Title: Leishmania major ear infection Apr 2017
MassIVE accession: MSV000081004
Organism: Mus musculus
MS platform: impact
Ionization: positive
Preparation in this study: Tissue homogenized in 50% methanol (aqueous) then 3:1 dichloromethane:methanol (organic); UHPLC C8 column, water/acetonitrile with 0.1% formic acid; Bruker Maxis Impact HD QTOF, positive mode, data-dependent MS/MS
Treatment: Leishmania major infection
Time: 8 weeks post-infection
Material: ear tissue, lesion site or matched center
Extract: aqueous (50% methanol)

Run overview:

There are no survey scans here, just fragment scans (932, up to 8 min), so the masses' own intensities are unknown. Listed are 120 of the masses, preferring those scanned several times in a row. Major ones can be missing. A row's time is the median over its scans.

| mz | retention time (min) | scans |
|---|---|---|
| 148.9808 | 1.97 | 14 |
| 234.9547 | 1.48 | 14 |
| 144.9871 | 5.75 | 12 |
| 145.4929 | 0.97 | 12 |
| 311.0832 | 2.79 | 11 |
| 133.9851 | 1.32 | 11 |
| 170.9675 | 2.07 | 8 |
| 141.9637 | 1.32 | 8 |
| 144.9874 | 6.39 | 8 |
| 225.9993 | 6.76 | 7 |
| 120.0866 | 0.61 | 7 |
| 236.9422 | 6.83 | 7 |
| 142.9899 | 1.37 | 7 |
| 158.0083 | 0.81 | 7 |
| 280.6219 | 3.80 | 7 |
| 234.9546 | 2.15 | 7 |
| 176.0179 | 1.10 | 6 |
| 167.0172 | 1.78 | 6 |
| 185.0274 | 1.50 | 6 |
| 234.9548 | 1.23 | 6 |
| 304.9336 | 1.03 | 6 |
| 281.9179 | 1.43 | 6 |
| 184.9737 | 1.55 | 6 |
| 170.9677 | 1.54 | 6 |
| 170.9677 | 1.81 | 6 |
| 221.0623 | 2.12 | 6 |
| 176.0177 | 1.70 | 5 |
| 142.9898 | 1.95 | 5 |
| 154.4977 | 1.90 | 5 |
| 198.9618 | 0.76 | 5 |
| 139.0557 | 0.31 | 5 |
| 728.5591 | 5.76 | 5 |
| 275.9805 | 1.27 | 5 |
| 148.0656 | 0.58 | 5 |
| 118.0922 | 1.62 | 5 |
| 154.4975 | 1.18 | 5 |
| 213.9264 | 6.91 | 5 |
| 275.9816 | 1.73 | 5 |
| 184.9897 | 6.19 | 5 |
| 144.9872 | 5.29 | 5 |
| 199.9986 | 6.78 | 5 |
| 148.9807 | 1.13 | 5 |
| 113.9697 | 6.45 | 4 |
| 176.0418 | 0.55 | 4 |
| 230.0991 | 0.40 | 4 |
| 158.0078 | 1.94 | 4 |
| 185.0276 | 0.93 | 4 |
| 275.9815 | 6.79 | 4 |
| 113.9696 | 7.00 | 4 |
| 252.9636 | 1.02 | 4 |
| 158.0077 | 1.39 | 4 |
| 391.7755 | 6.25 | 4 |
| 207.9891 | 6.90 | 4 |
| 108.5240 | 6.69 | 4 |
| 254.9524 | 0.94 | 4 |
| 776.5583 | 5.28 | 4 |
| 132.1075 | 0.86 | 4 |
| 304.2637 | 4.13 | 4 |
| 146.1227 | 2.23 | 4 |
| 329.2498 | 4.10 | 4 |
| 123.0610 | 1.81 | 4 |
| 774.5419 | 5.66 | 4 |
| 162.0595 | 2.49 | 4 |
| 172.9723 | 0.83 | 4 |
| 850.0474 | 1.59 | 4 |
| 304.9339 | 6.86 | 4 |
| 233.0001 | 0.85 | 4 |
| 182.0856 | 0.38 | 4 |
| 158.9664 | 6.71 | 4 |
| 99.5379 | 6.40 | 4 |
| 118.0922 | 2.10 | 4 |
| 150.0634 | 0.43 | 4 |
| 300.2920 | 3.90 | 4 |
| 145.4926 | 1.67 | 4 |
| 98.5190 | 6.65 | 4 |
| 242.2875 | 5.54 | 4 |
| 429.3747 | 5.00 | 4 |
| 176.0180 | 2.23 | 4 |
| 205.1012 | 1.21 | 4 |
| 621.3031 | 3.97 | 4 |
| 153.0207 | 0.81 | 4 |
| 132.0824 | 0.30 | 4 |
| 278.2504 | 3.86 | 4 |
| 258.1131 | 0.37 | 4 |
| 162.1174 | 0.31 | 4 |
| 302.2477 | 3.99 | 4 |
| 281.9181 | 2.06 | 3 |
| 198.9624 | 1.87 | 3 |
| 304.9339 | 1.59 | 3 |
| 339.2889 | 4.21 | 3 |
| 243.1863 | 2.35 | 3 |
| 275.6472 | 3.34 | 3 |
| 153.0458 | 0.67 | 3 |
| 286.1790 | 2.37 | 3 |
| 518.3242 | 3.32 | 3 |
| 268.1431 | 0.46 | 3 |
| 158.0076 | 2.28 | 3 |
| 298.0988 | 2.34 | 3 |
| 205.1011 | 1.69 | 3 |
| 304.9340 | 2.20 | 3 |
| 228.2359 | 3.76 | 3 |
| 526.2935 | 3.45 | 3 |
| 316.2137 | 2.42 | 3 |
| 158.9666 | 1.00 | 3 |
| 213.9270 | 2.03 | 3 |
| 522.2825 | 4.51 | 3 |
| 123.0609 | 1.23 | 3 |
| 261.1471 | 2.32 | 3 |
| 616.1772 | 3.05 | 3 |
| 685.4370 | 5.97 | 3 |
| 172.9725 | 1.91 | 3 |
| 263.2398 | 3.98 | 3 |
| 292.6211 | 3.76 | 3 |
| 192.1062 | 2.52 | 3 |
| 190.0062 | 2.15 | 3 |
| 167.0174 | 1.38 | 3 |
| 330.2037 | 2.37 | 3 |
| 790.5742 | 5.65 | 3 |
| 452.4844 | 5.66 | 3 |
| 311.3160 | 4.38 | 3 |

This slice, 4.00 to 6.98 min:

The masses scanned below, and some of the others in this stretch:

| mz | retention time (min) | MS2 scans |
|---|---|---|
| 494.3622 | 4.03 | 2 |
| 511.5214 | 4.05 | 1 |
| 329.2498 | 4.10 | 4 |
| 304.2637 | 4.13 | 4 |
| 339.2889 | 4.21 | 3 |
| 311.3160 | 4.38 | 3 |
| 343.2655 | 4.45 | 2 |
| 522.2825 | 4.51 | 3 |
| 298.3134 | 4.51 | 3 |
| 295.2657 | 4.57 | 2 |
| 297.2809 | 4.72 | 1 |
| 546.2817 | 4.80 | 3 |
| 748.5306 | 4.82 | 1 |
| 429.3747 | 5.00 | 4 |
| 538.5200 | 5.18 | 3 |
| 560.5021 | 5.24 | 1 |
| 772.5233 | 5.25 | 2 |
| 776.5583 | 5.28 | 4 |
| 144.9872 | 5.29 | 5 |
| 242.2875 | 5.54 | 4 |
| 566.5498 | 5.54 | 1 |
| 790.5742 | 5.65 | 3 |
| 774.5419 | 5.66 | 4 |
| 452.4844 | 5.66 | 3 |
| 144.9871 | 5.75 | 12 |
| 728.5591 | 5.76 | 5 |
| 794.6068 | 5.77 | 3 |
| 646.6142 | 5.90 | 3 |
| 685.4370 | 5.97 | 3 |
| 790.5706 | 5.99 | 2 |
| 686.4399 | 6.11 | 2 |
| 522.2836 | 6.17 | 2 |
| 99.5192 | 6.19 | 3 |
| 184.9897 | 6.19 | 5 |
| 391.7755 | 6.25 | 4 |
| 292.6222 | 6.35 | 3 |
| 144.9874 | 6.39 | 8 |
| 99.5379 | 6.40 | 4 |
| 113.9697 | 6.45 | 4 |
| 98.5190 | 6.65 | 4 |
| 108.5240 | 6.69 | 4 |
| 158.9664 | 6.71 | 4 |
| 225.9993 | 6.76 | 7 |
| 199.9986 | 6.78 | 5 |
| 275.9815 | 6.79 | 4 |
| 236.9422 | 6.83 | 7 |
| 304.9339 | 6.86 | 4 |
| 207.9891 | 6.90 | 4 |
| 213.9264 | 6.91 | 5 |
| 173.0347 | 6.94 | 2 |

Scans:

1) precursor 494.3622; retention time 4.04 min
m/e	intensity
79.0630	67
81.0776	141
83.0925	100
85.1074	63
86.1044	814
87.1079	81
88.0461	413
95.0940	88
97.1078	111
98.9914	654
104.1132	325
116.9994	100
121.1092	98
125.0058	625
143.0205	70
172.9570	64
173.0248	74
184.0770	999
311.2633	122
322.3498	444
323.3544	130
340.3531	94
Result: Best ion formula, uncertain: C25H53NO6P+. Much of the strong signal is not assigned to this ion.

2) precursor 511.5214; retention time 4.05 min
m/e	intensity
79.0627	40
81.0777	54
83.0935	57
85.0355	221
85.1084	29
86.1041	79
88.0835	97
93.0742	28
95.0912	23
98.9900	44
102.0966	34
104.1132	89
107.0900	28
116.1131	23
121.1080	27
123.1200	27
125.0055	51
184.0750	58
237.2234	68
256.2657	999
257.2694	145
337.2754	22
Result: The ion at 256.2657 would be the monomer if this is a proton-bound dimer. Candidate ion formulas, none certain: C32H67N2O2+ 0.09.

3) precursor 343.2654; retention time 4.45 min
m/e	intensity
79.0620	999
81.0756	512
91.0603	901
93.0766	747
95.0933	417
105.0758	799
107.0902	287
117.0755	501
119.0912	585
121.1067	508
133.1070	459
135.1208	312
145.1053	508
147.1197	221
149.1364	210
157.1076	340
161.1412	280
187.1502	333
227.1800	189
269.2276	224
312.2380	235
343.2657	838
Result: Not annotated.

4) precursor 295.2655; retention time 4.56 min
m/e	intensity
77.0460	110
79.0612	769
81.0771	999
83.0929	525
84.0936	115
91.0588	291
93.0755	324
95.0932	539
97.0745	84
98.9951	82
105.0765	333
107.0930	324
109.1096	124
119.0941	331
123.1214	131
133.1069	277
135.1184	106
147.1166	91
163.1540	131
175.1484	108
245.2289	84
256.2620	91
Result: Low-mass fragments fit 135.1184 C10H15+.

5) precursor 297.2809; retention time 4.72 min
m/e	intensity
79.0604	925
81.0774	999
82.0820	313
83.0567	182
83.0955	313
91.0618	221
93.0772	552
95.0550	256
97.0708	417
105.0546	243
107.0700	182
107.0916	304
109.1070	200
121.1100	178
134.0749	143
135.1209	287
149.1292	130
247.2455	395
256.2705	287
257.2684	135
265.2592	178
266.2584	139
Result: Unknown.

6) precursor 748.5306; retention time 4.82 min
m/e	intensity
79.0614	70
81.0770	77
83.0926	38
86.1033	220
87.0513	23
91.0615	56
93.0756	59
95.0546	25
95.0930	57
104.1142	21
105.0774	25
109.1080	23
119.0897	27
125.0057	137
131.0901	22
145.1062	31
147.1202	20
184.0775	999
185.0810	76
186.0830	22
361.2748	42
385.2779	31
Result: Best ion formula, uncertain: C43H75NO7P+. (p = 0.58). Class: Glycerophospholipids.
Peak assignments:
361.2748 C23H37O3+
184.0775 C12H10NO+

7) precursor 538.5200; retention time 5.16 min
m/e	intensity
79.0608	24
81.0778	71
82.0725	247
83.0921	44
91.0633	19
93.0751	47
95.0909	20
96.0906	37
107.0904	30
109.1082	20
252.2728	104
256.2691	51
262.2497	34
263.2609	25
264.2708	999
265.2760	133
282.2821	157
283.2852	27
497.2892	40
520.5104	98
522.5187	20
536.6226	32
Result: Cer 18:1;O2/16:0, C34H67NO3, [M+H]+; ceramide by its class-specific fragments.
Peak assignments:
520.5104 C34H66NO2+ loss of H2O
282.2821 C18H36NO+
264.2708 C18H34N+

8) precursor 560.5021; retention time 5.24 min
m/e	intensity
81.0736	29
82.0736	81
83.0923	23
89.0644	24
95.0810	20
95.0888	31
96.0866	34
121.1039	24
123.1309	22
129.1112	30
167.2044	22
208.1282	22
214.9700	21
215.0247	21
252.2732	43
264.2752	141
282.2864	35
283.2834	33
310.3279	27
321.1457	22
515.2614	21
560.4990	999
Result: Appears at about the same time as scan 7, and together they fit one molecule, C34H67NO3, as [M+H]+ there and [M+Na]+ here. So this ion is probably C34H67NNaO3+.

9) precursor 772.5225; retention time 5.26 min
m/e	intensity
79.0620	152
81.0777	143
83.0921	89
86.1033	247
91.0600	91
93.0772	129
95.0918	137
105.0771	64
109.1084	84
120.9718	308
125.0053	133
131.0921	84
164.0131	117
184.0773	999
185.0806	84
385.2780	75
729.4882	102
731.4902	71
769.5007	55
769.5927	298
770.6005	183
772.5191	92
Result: A weak lead: PE 40:7, C45H76NO8P, [M+H-H2O]+. A better scan would help confirm this. (p = 0.68).
Peak assignments:
729.4882 C43H70O7P+ loss of C2H5N
184.0773 C12H10NO+

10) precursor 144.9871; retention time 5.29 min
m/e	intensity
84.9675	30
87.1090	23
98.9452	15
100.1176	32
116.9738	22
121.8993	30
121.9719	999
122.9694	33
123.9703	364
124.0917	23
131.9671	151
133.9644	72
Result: Likely inorganic or metal-containing ion. (p = 0.80)

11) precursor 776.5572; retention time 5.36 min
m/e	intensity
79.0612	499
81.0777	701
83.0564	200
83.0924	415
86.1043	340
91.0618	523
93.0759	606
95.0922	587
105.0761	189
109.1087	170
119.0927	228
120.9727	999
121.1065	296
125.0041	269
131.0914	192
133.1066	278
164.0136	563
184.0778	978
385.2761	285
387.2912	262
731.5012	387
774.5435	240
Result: Likely formula C45H78NO7P ([M+H]+, ion C45H79NO7P+).

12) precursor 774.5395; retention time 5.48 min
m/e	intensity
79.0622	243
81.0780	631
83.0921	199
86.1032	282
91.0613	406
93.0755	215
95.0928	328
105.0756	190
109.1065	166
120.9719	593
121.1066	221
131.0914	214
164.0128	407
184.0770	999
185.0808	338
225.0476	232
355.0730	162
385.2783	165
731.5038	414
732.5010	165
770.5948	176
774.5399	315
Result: Best ion formula, uncertain: C45H77NO7P+. (p = 0.73). Class: Glycerophospholipids. A better scan would help confirm this.
Peak assignments:
732.5010 C42H71NO7P+ loss of C3H6
731.5038 C43H72O7P+ loss of C2H5N
355.0730 C19H16O5P+
184.0770 C12H10NO+

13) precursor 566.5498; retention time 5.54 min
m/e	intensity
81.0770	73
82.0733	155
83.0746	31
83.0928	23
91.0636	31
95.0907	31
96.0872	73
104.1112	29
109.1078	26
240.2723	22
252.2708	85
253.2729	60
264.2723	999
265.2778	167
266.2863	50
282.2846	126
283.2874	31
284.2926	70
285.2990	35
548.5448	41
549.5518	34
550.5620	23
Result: Ion formula C36H72NO3+; adduct and structure open. A better scan would help confirm this. Much of the strong signal is not assigned to this ion.

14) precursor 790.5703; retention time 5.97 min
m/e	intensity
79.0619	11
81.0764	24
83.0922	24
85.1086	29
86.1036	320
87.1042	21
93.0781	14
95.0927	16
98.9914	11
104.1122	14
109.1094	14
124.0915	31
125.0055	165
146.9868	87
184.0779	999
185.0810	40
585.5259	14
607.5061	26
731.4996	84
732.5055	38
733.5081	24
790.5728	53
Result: Best ion formula, uncertain: C44H82NNaO7P+. (p = 0.74). Class: Glycerophospholipids.
Peak assignments:
790.5728 precursor
731.4996 C41H73NaO7P+ loss of C3H9N
184.0779 C12H10NO+

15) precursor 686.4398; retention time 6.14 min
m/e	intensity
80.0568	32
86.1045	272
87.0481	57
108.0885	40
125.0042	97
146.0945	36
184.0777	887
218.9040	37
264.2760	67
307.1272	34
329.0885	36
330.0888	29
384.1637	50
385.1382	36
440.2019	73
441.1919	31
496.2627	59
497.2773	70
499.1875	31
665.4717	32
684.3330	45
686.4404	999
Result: Best ion formula, uncertain: C36H65NO9P+. (p = 0.75).
Peak assignments:
686.4404 precursor
184.0777 C12H10NO+

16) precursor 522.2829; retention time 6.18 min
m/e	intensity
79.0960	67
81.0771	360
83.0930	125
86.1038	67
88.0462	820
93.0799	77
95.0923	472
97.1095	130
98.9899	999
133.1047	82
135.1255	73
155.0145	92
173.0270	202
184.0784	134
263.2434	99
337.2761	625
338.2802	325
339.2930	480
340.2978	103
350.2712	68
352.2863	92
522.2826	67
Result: Best ion formula, uncertain: C24H45NO9P+. Much of the strong signal is not assigned to this ion.

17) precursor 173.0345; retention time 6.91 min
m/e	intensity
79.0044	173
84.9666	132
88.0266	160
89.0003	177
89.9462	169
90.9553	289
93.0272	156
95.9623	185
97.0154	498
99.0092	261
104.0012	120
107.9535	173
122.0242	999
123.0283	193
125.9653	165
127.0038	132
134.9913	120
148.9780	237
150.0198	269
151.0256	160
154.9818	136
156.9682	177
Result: Candidate ion formulas, none certain: C9H5N2O2+ 0.15. Low-mass fragments fit 127.0038 C5H3O4+, 99.0092 C4H3O3+.

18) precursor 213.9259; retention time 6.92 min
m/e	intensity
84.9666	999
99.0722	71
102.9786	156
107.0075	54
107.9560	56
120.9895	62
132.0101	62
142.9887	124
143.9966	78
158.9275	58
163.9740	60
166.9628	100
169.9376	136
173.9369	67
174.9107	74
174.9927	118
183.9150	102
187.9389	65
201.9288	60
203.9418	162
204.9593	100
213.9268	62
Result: Losses from the precursor: CH2O to 183.9150, CO2 to 169.9376.

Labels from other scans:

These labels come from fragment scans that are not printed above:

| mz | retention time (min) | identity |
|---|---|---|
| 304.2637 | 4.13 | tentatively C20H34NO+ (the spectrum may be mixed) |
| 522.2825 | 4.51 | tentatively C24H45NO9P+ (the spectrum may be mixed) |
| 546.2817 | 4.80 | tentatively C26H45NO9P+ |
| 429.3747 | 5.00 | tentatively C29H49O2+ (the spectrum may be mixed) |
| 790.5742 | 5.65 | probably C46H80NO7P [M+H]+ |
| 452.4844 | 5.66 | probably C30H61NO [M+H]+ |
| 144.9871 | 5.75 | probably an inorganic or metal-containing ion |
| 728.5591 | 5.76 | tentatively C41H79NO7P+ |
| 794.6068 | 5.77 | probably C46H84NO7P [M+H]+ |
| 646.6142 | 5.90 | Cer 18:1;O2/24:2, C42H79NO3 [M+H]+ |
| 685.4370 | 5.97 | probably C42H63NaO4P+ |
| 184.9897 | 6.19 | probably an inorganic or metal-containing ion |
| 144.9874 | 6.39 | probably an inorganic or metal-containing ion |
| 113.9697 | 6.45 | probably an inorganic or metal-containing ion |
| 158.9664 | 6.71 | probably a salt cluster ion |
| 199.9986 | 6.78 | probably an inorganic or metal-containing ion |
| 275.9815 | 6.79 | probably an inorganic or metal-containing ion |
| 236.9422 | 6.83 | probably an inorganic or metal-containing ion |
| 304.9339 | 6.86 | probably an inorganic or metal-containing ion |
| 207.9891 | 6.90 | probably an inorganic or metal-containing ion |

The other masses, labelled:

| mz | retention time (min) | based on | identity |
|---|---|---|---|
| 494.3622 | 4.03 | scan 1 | tentatively C25H53NO6P+ (the spectrum may be mixed) |
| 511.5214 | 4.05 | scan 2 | unlabelled |
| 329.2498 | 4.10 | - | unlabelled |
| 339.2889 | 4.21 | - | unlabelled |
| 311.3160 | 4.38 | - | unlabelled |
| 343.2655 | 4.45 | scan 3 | unlabelled |
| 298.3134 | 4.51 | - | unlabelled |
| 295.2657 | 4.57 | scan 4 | unlabelled |
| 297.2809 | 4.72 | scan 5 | unlabelled |
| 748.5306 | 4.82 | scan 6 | tentatively C43H75NO7P+ |
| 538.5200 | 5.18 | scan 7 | Cer 18:1;O2/16:0, C34H67NO3 [M+H]+ |
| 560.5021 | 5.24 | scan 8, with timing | probably [M+Na]+ of the molecule that gives 538.5200 (Cer 18:1;O2/16:0) |
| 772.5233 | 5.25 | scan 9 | tentatively PE 40:7, C45H76NO8P [M+H-H2O]+ |
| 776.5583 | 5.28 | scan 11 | probably C45H78NO7P [M+H]+ |
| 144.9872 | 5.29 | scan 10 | probably an inorganic or metal-containing ion |
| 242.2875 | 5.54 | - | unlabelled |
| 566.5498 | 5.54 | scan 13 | probably C36H72NO3+ (the spectrum may be mixed) |
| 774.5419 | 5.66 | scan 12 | tentatively C45H77NO7P+ |
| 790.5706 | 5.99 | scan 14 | tentatively C44H82NNaO7P+ |
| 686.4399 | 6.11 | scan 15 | tentatively C36H65NO9P+ |
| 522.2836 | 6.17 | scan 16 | tentatively C24H45NO9P+ (the spectrum may be mixed) |
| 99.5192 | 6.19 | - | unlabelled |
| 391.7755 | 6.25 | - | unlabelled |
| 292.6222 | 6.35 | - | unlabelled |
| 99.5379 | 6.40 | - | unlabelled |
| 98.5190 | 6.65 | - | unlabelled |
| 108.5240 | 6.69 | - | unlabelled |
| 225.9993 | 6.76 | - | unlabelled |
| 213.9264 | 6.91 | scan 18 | unlabelled |
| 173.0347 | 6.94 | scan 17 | unlabelled |

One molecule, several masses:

- At 5.18 min, 2 masses probably come from one molecule, Cer 18:1;O2/16:0 (C34H67NO3): 538.5200 [M+H]+ and 560.5021 [M+Na]+.